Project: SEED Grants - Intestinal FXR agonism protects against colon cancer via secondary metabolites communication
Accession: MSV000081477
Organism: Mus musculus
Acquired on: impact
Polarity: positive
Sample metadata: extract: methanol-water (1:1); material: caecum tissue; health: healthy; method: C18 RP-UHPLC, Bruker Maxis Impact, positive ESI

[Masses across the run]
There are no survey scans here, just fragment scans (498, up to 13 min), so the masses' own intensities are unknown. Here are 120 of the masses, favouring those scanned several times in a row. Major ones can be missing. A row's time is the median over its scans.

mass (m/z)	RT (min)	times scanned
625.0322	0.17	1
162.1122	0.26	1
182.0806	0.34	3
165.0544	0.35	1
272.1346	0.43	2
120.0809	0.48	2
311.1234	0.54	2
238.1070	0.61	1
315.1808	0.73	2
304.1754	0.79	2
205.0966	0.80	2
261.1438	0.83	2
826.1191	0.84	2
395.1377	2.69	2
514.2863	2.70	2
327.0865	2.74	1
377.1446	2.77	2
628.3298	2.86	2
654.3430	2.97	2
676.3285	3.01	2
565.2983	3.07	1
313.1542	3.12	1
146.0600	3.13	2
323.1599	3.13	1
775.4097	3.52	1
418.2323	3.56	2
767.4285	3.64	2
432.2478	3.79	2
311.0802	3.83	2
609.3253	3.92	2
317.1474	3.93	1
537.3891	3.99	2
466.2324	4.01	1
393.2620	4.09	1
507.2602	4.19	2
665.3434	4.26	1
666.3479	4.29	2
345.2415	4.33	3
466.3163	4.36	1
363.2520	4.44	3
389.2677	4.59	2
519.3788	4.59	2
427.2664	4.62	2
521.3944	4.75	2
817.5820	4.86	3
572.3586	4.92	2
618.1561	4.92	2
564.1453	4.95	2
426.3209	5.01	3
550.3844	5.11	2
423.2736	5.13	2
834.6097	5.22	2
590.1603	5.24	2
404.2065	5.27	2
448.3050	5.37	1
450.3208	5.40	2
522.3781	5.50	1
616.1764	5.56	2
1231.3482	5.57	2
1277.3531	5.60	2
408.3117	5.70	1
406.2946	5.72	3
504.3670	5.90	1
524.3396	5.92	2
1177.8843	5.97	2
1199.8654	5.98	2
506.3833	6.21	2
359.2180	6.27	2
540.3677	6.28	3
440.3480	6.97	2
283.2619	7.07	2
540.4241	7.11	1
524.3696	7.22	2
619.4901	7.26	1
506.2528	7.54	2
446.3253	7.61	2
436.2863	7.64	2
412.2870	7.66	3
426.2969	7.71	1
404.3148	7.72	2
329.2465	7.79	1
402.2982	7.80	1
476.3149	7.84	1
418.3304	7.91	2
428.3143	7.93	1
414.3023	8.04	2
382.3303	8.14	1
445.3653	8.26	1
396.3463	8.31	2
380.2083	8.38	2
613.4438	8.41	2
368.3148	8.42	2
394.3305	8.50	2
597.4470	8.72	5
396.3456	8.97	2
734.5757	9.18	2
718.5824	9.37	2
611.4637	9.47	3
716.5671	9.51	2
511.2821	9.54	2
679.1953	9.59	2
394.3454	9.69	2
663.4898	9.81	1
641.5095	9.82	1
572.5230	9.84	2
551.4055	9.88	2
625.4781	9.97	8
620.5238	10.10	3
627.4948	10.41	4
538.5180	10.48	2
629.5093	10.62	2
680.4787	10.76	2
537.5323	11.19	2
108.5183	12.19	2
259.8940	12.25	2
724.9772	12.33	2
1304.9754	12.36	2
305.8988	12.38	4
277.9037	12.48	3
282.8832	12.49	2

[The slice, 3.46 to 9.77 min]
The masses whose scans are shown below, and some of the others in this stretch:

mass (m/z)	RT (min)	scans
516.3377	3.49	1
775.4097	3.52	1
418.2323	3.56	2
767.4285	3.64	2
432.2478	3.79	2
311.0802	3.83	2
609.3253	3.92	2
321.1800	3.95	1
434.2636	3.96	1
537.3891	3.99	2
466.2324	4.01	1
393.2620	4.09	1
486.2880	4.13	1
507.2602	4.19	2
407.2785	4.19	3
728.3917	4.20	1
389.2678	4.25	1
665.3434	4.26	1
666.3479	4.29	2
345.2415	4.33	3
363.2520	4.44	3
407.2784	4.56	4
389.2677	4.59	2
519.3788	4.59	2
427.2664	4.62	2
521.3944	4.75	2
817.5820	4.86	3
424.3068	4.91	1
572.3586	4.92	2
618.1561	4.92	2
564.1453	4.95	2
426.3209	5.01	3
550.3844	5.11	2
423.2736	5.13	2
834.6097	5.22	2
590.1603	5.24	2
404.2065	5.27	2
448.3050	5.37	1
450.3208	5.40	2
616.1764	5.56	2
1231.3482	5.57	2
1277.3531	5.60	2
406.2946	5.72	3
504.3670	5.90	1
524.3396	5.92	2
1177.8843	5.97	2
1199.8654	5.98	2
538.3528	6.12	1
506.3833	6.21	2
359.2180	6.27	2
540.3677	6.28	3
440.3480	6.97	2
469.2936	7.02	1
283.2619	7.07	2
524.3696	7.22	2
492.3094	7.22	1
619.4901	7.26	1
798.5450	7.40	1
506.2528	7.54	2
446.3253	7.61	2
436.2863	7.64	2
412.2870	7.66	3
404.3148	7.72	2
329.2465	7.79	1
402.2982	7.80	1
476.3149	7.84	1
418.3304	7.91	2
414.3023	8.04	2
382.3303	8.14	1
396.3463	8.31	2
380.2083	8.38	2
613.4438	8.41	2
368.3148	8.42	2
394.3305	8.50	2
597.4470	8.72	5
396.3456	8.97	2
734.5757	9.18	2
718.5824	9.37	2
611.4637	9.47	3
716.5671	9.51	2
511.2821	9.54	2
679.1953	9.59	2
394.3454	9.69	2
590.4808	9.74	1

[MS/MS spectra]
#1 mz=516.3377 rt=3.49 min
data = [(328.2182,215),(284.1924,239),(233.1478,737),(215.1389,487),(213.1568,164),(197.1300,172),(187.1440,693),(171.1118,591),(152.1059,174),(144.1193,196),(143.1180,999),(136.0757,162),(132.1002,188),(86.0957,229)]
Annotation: Likely formula C24H45N5O7 ([M+H]+, ion C24H46N5O7+). Estimated probability 0.92. Likely class: Carboxylic acids and derivatives.
Assigned peaks: 86.0957 C5H12N+; 136.0757 C8H10NO+; 143.1180 C7H15N2O+; 152.1059 C9H14NO+; 171.1118 C8H15N2O2+; 187.1440 C9H19N2O2+; 215.1389 C10H19N2O3+; 284.1924 C9H26N5O5+; 328.2182 C11H30N5O6+ (loss of C13H16O)

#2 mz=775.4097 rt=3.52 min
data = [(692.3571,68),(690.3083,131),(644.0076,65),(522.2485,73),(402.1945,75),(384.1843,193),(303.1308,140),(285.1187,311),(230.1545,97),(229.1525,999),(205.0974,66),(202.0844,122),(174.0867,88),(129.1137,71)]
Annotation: Fragments with one fitting formula: 174.0867 C6H12N3O3+. Formula: undetermined. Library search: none.

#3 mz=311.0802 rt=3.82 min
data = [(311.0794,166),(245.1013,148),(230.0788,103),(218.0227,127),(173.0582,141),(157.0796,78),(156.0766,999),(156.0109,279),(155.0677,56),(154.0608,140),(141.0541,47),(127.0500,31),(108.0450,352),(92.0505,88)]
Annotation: Likely Sulfadimethoxine, COc1cc(NS(=O)(=O)c2ccc(N)cc2)nc(OC)n1 (C12H14N4O4S, [M+H]+). Estimated probability 0.78. Likely class: Benzene and substituted derivatives.
Assigned peaks: 108.0450 C6H6NO+; 141.0541 C7H9O3+ (loss of C5H6N4OS); 154.0608 C6H8N3O2+ (*Nc1cc(OC)nc(OC)n1); 156.0109 C6H6NO2S+ (*S(=O)(=O)c1ccc(N)cc1); 156.0766 C6H10N3O2+ (*Nc1cc(OC)nc(OC)n1); 173.0582 C9H7N3O+•; 218.0227 C6H8N3O4S+ (*S(=O)(=O)Nc1cc(OC)nc(OC)n1); 230.0788 C11H10N4O2+•; 311.0794 C12H15N4O4S+ precursor
Possible structures for C12H14N4O4S [M+H]+ (probability): 0.78 Sulfadimethoxine, COc1cc(NS(=O)(=O)c2ccc(N)cc2)nc(OC)n1; 0.09 sulphamoprine, COc1cc(OC)nc(NS(=O)(=O)c2ccc(N)cc2)n1; 0.05 Sulfadoxine, COc1ncnc(NS(=O)(=O)c2ccc(N)cc2)c1OC; 0.08 something else

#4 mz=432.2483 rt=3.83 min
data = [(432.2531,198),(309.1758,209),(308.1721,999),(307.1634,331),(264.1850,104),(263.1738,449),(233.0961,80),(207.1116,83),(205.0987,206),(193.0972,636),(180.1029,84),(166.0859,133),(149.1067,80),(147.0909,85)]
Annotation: Fragments with one fitting formula: 149.1067 C9H13N2+, 147.0909 C9H11N2+. Formula: undetermined. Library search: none.

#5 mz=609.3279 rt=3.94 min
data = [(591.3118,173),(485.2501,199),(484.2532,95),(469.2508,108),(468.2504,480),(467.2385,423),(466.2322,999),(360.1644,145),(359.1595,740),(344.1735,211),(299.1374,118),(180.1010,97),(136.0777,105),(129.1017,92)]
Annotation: Likely formula C33H44N4O7 ([M+H]+, ion C33H45N4O7+). Estimated probability 0.89. Likely class: Tetrapyrroles and derivatives. This scan alone may not settle the call.
Assigned peaks: 129.1017 C6H13N2O+; 180.1010 C10H14NO2+; 299.1374 C17H19N2O3+; 344.1735 C22H22N3O+; 359.1595 C19H23N2O5+; 466.2322 C26H32N3O5+ (loss of C7H13NO2)

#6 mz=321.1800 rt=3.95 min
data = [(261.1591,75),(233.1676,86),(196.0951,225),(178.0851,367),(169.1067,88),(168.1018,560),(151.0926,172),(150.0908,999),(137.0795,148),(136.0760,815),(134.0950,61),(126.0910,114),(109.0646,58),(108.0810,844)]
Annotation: Likely formula C17H24N2O4 ([M+H]+, ion C17H25N2O4+). Estimated probability 0.88.
Assigned peaks: 108.0810 C7H10N+; 109.0646 C7H9O+; 126.0910 C7H12NO+ (loss of C10H13NO3); 136.0760 C8H10NO+ (loss of C9H15NO3); 150.0908 C9H12NO+ (loss of C8H13NO3); 168.1018 C9H14NO2+ (loss of C8H11NO2); 178.0851 C10H12NO2+ (loss of C7H13NO2); 261.1591 C15H21N2O2+ (loss of C2H4O2)

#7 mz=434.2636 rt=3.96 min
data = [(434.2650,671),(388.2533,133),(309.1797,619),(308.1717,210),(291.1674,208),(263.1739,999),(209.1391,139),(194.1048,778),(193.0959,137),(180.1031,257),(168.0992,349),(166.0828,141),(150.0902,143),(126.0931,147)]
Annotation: Composition C23H36N3O5+; not identified further. Estimated probability 0.94.
Assigned peaks: 150.0902 C9H12NO+; 193.0959 C10H13N2O2+; 194.1048 C10H14N2O2+•; 263.1739 C15H23N2O2+ (loss of C8H13NO3); 308.1717 C16H24N2O4+•; 309.1797 C16H25N2O4+ (loss of C7H11NO); 434.2650 C23H36N3O5+ precursor

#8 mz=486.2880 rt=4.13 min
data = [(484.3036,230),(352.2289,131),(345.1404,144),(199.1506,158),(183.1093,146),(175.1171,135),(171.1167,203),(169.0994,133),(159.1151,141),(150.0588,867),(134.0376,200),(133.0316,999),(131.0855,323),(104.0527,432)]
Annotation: Composition C25H44NO6S+; not identified further. Estimated probability 0.94.
Assigned peaks: 104.0527 C4H10NS+; 131.0855 C10H11+; 133.0316 C5H9O2S+; 150.0588 C5H12NO2S+; 171.1167 C13H15+; 199.1506 C12H23S+; 352.2289 C20H34NO2S+ (loss of C5H10O4)

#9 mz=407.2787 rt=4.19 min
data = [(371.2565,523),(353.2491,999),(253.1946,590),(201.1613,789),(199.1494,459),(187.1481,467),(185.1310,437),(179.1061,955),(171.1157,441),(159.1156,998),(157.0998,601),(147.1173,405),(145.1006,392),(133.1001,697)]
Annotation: Composition C24H39O5+; not identified further. This scan alone may not settle the call.

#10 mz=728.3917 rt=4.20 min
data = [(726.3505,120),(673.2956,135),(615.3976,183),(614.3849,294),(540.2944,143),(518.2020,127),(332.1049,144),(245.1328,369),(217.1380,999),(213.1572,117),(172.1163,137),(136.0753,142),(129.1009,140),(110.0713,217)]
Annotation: Fragments with one fitting formula: 136.0753 C8H10NO+. Formula: undetermined. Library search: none.

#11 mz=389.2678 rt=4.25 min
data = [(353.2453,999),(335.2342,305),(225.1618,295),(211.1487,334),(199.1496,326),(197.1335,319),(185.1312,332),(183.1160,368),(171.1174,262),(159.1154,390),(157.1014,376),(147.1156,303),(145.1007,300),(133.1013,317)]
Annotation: Best ion formula, uncertain: C24H37O4+. Estimated probability 0.67.
Assigned peaks: 133.1013 C10H13+; 145.1007 C11H13+; 147.1156 C11H15+; 157.1014 C12H13+; 171.1174 C13H15+; 183.1160 C14H15+; 185.1312 C14H17+; 211.1487 C16H19+ (loss of C8H18O4); 353.2453 C24H33O2+ (loss of 2 H2O)

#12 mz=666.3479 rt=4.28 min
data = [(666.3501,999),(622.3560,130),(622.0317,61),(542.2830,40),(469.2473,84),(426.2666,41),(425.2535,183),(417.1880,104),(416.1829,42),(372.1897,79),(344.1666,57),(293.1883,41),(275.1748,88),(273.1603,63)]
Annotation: Neutral losses: CO2 to 622.3560. Formula: undetermined. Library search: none.

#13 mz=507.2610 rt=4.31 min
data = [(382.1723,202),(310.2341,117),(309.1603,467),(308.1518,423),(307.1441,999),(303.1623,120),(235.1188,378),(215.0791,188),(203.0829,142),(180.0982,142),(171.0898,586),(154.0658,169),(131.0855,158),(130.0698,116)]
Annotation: Fragments with one fitting formula: 131.0855 C10H11+. Formula: undetermined. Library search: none.

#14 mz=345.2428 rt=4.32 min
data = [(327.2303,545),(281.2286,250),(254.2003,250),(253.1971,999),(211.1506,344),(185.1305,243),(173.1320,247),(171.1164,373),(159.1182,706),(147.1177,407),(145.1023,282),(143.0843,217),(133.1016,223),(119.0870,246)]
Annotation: Composition C22H33O3+; not identified further. This scan alone may not settle the call.

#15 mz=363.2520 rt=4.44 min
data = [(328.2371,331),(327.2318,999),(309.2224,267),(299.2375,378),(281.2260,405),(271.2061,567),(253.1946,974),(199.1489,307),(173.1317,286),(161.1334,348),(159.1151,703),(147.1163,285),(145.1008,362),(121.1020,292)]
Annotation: Likely formula C22H34O4 ([M+H]+, ion C22H35O4+). Estimated probability 0.83.
Assigned peaks: 145.1008 C11H13+; 147.1163 C11H15+; 173.1317 C13H17+ (loss of C9H18O4); 253.1946 C19H25+; 271.2061 C19H27O+ (loss of C3H8O3); 281.2260 C21H29+; 299.2375 C21H31O+ (loss of CH2O2 + H2O); 327.2318 C22H31O2+ (loss of 2 H2O)
Possible structures (probability): 0.12 Dinorhyocholic acid, CC(C(=O)O)C1CCC2C3C(O)C(O)C4CC(O)CCC4(C)C3CCC12C as [M+H-H2O]+; 0.09 CC1C(=O)OC2CC3C4CCC5CC(O)C(O)CC5(C)C4CCC3(C)C21 as [M+H]+; 0.08 CC(C(=O)O)C1CCC2C3CCC4CC(O)CCC4(C)C3C(=O)CC12C as [M+H]+; 0.07 Dinoravicholic acid, CC(C(=O)O)C1C(O)CC2C3C(O)CC4CC(O)CCC4(C)C3CCC21C as [M+H-H2O]+; 0.64 something else

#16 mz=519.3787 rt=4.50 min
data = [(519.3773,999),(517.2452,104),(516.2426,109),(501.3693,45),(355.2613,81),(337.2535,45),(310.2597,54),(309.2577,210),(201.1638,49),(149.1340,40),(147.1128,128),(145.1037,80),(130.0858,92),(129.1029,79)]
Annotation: Composition C30H51N2O5+; not identified further. Estimated probability 0.99.
Assigned peaks: 129.1029 C6H13N2O+; 130.0858 C6H12NO2+; 147.1128 C6H15N2O2+; 201.1638 C15H21+; 309.2577 C23H33+; 355.2613 C24H35O2+ (loss of C6H16N2O3); 501.3693 C30H49N2O4+ (loss of H2O); 519.3773 C30H51N2O5+ precursor
Possible structures (probability): 0.08 CC(CCC(=O)NC(CCCCN)C(=O)O)C12CCC3C4C(O)CC5CC(O)CCC5(C)C4CCC31C2 as [M+H]+; 0.04 Lys-bMCA, CC(CCC(=O)NC(CCCCN)C(=O)O)C1CCC2C3C(O)C(O)C4CC(O)CCC4(C)C3CCC12C as [M+H-H2O]+ (in silico); 0.03 CC(CCC(=O)NC(CCCCN)C(=O)O)C1CCC2C3C(O)CC4CC(=O)CCC4(C)C3CCC12C as [M+H]+ (in silico); 0.85 something else

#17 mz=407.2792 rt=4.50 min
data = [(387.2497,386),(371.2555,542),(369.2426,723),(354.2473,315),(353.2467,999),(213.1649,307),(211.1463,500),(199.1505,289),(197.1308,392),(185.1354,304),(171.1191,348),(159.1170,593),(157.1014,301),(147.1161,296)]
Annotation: Likely formula C24H38O5 ([M+H]+, ion C24H39O5+).

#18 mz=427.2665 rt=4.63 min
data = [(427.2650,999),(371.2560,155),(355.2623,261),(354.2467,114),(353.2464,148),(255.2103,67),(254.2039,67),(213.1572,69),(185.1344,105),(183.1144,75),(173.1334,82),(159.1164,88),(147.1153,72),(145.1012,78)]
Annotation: Fragments with one fitting formula: 159.1164 C12H15+, 145.1012 C11H13+. Formula: undetermined. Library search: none.

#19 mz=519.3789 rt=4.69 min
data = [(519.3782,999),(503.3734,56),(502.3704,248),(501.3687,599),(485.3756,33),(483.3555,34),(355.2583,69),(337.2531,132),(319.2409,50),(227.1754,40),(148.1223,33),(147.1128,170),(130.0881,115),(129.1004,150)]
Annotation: Likely formula C30H50N2O5 ([M+H]+, ion C30H51N2O5+). Estimated probability 0.81. Likely class: Steroids and steroid derivatives.
Assigned peaks: 147.1128 C6H15N2O2+; 227.1754 C12H23N2O2+; 355.2583 C19H35N2O4+ (loss of C11H16O); 483.3555 C30H47N2O3+ (loss of 2 H2O); 501.3687 C30H49N2O4+ (loss of H2O); 519.3782 C30H51N2O5+ precursor
Possible structures (probability): 0.12 Lys-bMCA, CC(CCC(=O)NC(CCCCN)C(=O)O)C1CCC2C3C(O)C(O)C4CC(O)CCC4(C)C3CCC12C as [M+H-H2O]+ (in silico); 0.05 CC(CCC(=O)NC(CCCCN)C(=O)O)C12CCC3C4C(O)CC5CC(O)CCC5(C)C4CCC31C2 as [M+H]+; 0.83 something else

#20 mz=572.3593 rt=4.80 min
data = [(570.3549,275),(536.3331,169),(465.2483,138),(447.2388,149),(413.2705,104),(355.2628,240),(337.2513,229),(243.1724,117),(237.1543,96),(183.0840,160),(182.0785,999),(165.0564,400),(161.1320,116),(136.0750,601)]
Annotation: Best ion formula, uncertain: C33H50NO7+. Estimated probability 0.80. Likely class: Steroids and steroid derivatives.
Assigned peaks: 136.0750 C8H10NO+; 161.1320 C12H17+; 165.0564 C12H7N+•; 337.2513 C24H33O+; 355.2628 C24H35O2+; 447.2388 C25H35O7+ (loss of C8H15N)

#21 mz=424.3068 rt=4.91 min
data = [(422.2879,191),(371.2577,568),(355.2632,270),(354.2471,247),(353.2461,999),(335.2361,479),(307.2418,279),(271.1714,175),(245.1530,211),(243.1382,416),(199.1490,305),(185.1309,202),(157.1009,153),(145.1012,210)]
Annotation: Likely formula C24H38O5 ([M+NH4]+, ion C24H42NO5+). This scan alone may not settle the call. Estimated probability 0.83.
Assigned peaks: 145.1012 C11H13+; 157.1009 C12H13+; 307.2418 C23H31+; 335.2361 C24H31O+; 353.2461 C24H33O2+; 371.2577 C24H35O3+ (loss of 2 H2O + NH3)
Possible structures for C24H38O5 [M+NH4]+ (probability): 0.31 3-alpha-7-beta-12-keto, CC(CCC(=O)O)C1CCC2C3C(O)CC4CC(O)CCC4(C)C3CC(=O)C12C; 0.10 7-Ketodeoxycholic acid, CC(CCC(=O)O)C1CCC2C3C(=O)CC4CC(O)CCC4(C)C3CC(O)C12C; 0.04 CC(CCC(=O)O)C1CCC2C3C(=CC(O)C12C)C1(C)CCC(O)CC1CC3O; 0.55 something else

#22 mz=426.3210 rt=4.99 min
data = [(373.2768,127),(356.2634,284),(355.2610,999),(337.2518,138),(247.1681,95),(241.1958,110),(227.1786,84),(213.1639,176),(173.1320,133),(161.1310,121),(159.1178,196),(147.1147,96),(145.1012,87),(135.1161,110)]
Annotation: Tentatively Muricholic acid, CC(CCC(=O)O)C1CCC2C3C(O)C(O)C4CC(O)CCC4(C)C3CCC12C (C24H40O5, [M+NH4]+). Estimated probability 0.68. Likely class: Steroids and steroid derivatives. This scan alone may not settle the call.
Assigned peaks: 135.1161 C10H15+; 145.1012 C11H13+; 173.1320 C13H17+; 213.1639 C16H21+; 227.1786 C17H23+; 337.2518 C24H33O+; 355.2610 C24H35O2+
Possible structures for C24H40O5 [M+NH4]+ (probability): 0.68 Muricholic acid, CC(CCC(=O)O)C1CCC2C3C(O)C(O)C4CC(O)CCC4(C)C3CCC12C; 0.04 CC(CCC(=O)O)C1CCC2C3C(O)CC4CC(O)CCC4(C)C3C(O)CC12C; 0.28 something else

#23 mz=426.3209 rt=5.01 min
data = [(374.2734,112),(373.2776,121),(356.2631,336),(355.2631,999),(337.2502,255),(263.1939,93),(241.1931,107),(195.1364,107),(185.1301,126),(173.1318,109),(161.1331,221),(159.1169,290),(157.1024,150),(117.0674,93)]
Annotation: Likely formula C24H40O5 ([M+NH4]+, ion C24H44NO5+). Estimated probability 0.90.
Assigned peaks: 159.1169 C12H15+; 161.1331 C12H17+; 173.1318 C13H17+; 355.2631 C24H35O2+
Possible structures for C24H40O5 [M+NH4]+ (probability): 0.28 Muricholic acid, CC(CCC(=O)O)C1CCC2C3C(O)C(O)C4CC(O)CCC4(C)C3CCC12C; 0.08 cholic acid, CC(CCC(=O)O)C1CCC2C3C(O)CC4CC(O)CCC4(C)C3CC(O)C12C; 0.06 1,3,12-Trihydroxycholan-24-oic acid, CC(CCC(=O)O)C1CCC2C3CCC4CC(O)CC(O)C4(C)C3CC(O)C12C; 0.04 CC(CCC(=O)O)C1CC(O)C2C3CCC4CC(O)CCC4(C)C3C(O)CC12C; 0.04 CC(CCC(=O)O)C1CCC2C3C(O)CC4CCC(O)CC4(C)C3CC(O)C12C; 0.50 something else

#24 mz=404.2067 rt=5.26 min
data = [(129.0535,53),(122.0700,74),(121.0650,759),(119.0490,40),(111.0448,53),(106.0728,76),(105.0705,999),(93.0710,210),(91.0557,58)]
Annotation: Best ion formula, uncertain: C22H30NO6+. This scan alone may not settle the call. Estimated probability 0.74.
Assigned peaks: 105.0705 C8H9+; 111.0448 C6H7O2+; 121.0650 C8H9O+; 129.0535 C6H9O3+

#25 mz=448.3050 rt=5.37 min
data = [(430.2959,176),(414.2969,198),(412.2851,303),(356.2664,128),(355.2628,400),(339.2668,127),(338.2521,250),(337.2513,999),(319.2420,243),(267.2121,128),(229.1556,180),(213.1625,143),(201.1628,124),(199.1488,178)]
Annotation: Composition C26H42NO5+; not identified further. Estimated probability 1.00.
Assigned peaks: 201.1628 C15H21+; 213.1625 C16H21+; 319.2420 C24H31+; 337.2513 C24H33O+; 339.2668 C24H35O+ (loss of C2H7NO4); 355.2628 C24H35O2+ (loss of C2H7NO3); 412.2851 C26H38NO3+ (loss of 2 H2O); 430.2959 C26H40NO4+ (loss of H2O)

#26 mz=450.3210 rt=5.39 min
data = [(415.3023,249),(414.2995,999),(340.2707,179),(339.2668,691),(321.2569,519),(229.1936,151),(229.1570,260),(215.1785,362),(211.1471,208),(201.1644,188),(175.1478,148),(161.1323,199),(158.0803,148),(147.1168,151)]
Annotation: Likely Glycoursodeoxycholic acid, CC(CCC(=O)NCC(=O)O)C1CCC2C3C(O)CC4CC(O)CCC4(C)C3CCC12C (C26H43NO5, [M+H]+). Estimated probability 0.81. Likely class: Steroids and steroid derivatives.
Assigned peaks: 147.1168 C11H15+; 158.0803 C7H12NO3+ (*C(C)CCC(=O)NCC(=O)O); 161.1323 C12H17+; 175.1478 C13H19+; 211.1471 C16H19+; 215.1785 C16H23+; 229.1936 C17H25+; 321.2569 C24H33+; 339.2668 C24H35O+; 414.2995 C26H40NO3+ (loss of 2 H2O)
Possible structures for C26H43NO5 [M+H]+ (probability): 0.81 Glycoursodeoxycholic acid, CC(CCC(=O)NCC(=O)O)C1CCC2C3C(O)CC4CC(O)CCC4(C)C3CCC12C; 0.03 glycodeoxycholic acid, CC(CCC(=O)NCC(=O)O)C1CCC2C3CCC4CC(O)CCC4(C)C3CC(O)C12C; 0.16 something else

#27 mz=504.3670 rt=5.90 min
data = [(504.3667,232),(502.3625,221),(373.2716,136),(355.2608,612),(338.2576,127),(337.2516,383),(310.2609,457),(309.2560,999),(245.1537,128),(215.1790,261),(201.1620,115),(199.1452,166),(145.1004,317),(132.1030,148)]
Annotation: Composition C30H50NO5+; not identified further. Estimated probability 0.98. Likely class: Steroids and steroid derivatives.
Assigned peaks: 145.1004 C11H13+; 215.1790 C16H23+; 245.1537 C16H21O2+; 309.2560 C23H33+ (loss of C7H17NO5); 355.2608 C24H35O2+ (loss of C6H15NO3); 373.2716 C24H37O3+ (loss of C6H13NO2)

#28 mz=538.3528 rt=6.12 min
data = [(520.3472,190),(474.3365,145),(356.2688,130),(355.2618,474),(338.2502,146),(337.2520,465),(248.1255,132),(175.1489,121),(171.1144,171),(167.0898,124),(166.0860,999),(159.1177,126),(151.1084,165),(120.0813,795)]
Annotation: Composition C33H48NO5+; not identified further. Estimated probability 0.99.
Assigned peaks: 120.0813 C8H10N+; 166.0860 C9H12NO2+; 337.2520 C24H33O+; 355.2618 C24H35O2+ (loss of C9H13NO3); 356.2688 C24H36O2+•; 474.3365 C32H44NO2+ (loss of CH2O2 + H2O)

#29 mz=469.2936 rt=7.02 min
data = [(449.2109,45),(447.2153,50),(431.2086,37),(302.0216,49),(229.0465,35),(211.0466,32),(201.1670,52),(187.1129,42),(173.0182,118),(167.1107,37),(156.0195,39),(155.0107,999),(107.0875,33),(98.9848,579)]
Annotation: Best ion formula, uncertain: C22H46O8P+. This scan alone may not settle the call. Estimated probability 0.70.
Assigned peaks: 98.9848 H4O4P+; 155.0107 C3H8O5P+

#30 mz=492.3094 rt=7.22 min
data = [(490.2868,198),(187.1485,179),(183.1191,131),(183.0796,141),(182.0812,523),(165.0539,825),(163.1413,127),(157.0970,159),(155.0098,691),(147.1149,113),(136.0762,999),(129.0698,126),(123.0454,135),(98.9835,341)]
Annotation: Likely formula C31H41NO4 ([M+H]+, ion C31H42NO4+). Estimated probability 0.92.
Assigned peaks: 129.0698 C10H9+; 136.0762 C8H10NO+; 165.0539 C9H9O3+; 182.0812 C9H12NO3+; 183.0796 C13H11O+; 187.1485 C14H19+

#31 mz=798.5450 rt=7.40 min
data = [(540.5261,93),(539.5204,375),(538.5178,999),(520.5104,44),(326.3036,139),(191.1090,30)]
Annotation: Likely formula C40H80NO12P ([M+H]+, ion C40H81NO12P+). Estimated probability 0.93. Likely class: Sphingolipids.
Assigned peaks: 326.3036 C20H40NO2+; 538.5178 C34H68NO3+

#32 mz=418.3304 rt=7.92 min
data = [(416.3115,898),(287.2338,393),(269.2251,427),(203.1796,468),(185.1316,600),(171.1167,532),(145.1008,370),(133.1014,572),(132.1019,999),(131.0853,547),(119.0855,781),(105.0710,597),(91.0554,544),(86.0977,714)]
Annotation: Likely formula C26H43NO3 ([M+H]+, ion C26H44NO3+). Estimated probability 0.91. Likely class: Carboxylic acids and derivatives.
Assigned peaks: 119.0855 C9H11+; 131.0853 C10H11+; 132.1019 C6H14NO2+; 133.1014 C10H13+; 145.1008 C11H13+; 171.1167 C13H15+; 185.1316 C14H17+; 203.1796 C15H23+; 269.2251 C20H29+ (loss of C6H15NO3)

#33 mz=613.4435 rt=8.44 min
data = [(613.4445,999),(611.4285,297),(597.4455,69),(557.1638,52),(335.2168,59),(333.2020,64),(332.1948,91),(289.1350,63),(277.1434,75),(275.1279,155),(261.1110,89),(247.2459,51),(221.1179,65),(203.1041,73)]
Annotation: Best ion formula, uncertain: C36H62NaO6+. This scan alone may not settle the call.

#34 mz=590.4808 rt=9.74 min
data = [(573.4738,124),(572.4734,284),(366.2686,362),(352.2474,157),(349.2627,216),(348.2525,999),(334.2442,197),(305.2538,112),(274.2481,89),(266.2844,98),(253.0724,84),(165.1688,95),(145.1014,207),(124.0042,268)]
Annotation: Composition C33H68NO5S+; not identified further.

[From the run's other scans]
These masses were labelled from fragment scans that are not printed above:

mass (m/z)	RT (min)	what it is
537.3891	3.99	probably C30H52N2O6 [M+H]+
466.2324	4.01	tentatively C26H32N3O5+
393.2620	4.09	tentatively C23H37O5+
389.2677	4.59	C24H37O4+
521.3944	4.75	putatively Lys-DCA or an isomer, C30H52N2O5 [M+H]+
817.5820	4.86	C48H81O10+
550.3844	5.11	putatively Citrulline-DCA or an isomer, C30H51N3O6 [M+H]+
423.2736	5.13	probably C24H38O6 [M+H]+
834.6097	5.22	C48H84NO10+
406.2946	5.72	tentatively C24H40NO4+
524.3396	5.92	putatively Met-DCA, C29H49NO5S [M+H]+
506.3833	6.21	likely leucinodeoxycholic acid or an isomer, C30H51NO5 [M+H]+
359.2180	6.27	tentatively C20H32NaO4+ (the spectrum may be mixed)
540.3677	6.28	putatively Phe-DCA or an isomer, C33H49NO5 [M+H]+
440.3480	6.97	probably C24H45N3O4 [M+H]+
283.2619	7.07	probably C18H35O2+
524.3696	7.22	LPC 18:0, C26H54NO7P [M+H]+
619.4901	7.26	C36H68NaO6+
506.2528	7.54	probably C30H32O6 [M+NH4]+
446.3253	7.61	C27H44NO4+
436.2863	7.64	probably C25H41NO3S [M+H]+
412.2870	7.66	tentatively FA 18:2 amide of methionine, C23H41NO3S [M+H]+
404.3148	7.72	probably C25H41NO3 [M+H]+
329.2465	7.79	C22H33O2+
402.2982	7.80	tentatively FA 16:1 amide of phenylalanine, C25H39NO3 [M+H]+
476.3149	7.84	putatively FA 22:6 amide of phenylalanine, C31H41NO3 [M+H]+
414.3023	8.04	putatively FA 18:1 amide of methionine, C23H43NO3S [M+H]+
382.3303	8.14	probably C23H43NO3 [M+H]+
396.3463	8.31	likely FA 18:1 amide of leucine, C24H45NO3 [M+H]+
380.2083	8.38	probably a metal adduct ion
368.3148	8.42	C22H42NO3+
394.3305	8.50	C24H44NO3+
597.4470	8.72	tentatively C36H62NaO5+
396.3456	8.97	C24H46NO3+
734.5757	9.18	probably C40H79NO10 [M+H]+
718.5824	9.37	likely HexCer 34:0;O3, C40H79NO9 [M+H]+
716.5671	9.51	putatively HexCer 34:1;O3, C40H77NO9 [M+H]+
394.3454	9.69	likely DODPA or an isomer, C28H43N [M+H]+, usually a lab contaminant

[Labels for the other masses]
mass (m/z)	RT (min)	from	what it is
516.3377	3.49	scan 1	probably C24H45N5O7 [M+H]+
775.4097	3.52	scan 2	unknown
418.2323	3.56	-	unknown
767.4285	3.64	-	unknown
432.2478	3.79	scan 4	unknown
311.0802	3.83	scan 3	likely Sulfadimethoxine, C12H14N4O4S [M+H]+, often an added standard
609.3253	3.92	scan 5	probably C33H44N4O7 [M+H]+
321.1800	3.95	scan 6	probably C17H24N2O4 [M+H]+
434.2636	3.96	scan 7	C23H36N3O5+
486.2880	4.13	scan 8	C25H44NO6S+
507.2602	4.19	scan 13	unknown
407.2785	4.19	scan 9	probably C24H39O5+
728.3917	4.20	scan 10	unknown
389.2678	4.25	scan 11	tentatively C24H37O4+
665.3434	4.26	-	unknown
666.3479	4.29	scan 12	unknown
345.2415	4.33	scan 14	probably C22H33O3+
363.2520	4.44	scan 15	probably C22H34O4 [M+H]+
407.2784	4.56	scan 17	probably C24H38O5 [M+H]+
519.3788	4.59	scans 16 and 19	probably C30H50N2O5 [M+H]+
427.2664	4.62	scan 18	unknown
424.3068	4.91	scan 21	probably C24H38O5 [M+NH4]+
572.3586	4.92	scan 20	tentatively C33H50NO7+
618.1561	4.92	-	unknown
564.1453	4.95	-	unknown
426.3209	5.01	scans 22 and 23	tentatively Muricholic acid, C24H40O5 [M+NH4]+
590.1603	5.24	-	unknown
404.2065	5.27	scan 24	tentatively C22H30NO6+
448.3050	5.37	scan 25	C26H42NO5+
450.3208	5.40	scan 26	likely Glycoursodeoxycholic acid, C26H43NO5 [M+H]+
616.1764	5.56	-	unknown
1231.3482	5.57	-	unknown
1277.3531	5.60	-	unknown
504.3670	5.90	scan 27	C30H50NO5+
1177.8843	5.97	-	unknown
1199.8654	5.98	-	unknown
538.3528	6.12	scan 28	C33H48NO5+
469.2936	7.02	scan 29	tentatively C22H46O8P+
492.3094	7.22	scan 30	probably C31H41NO4 [M+H]+
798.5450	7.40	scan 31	probably C40H80NO12P [M+H]+
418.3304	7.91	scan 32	probably C26H43NO3 [M+H]+
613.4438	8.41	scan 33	tentatively C36H62NaO6+
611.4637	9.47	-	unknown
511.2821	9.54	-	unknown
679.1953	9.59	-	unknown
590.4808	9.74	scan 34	probably C33H68NO5S+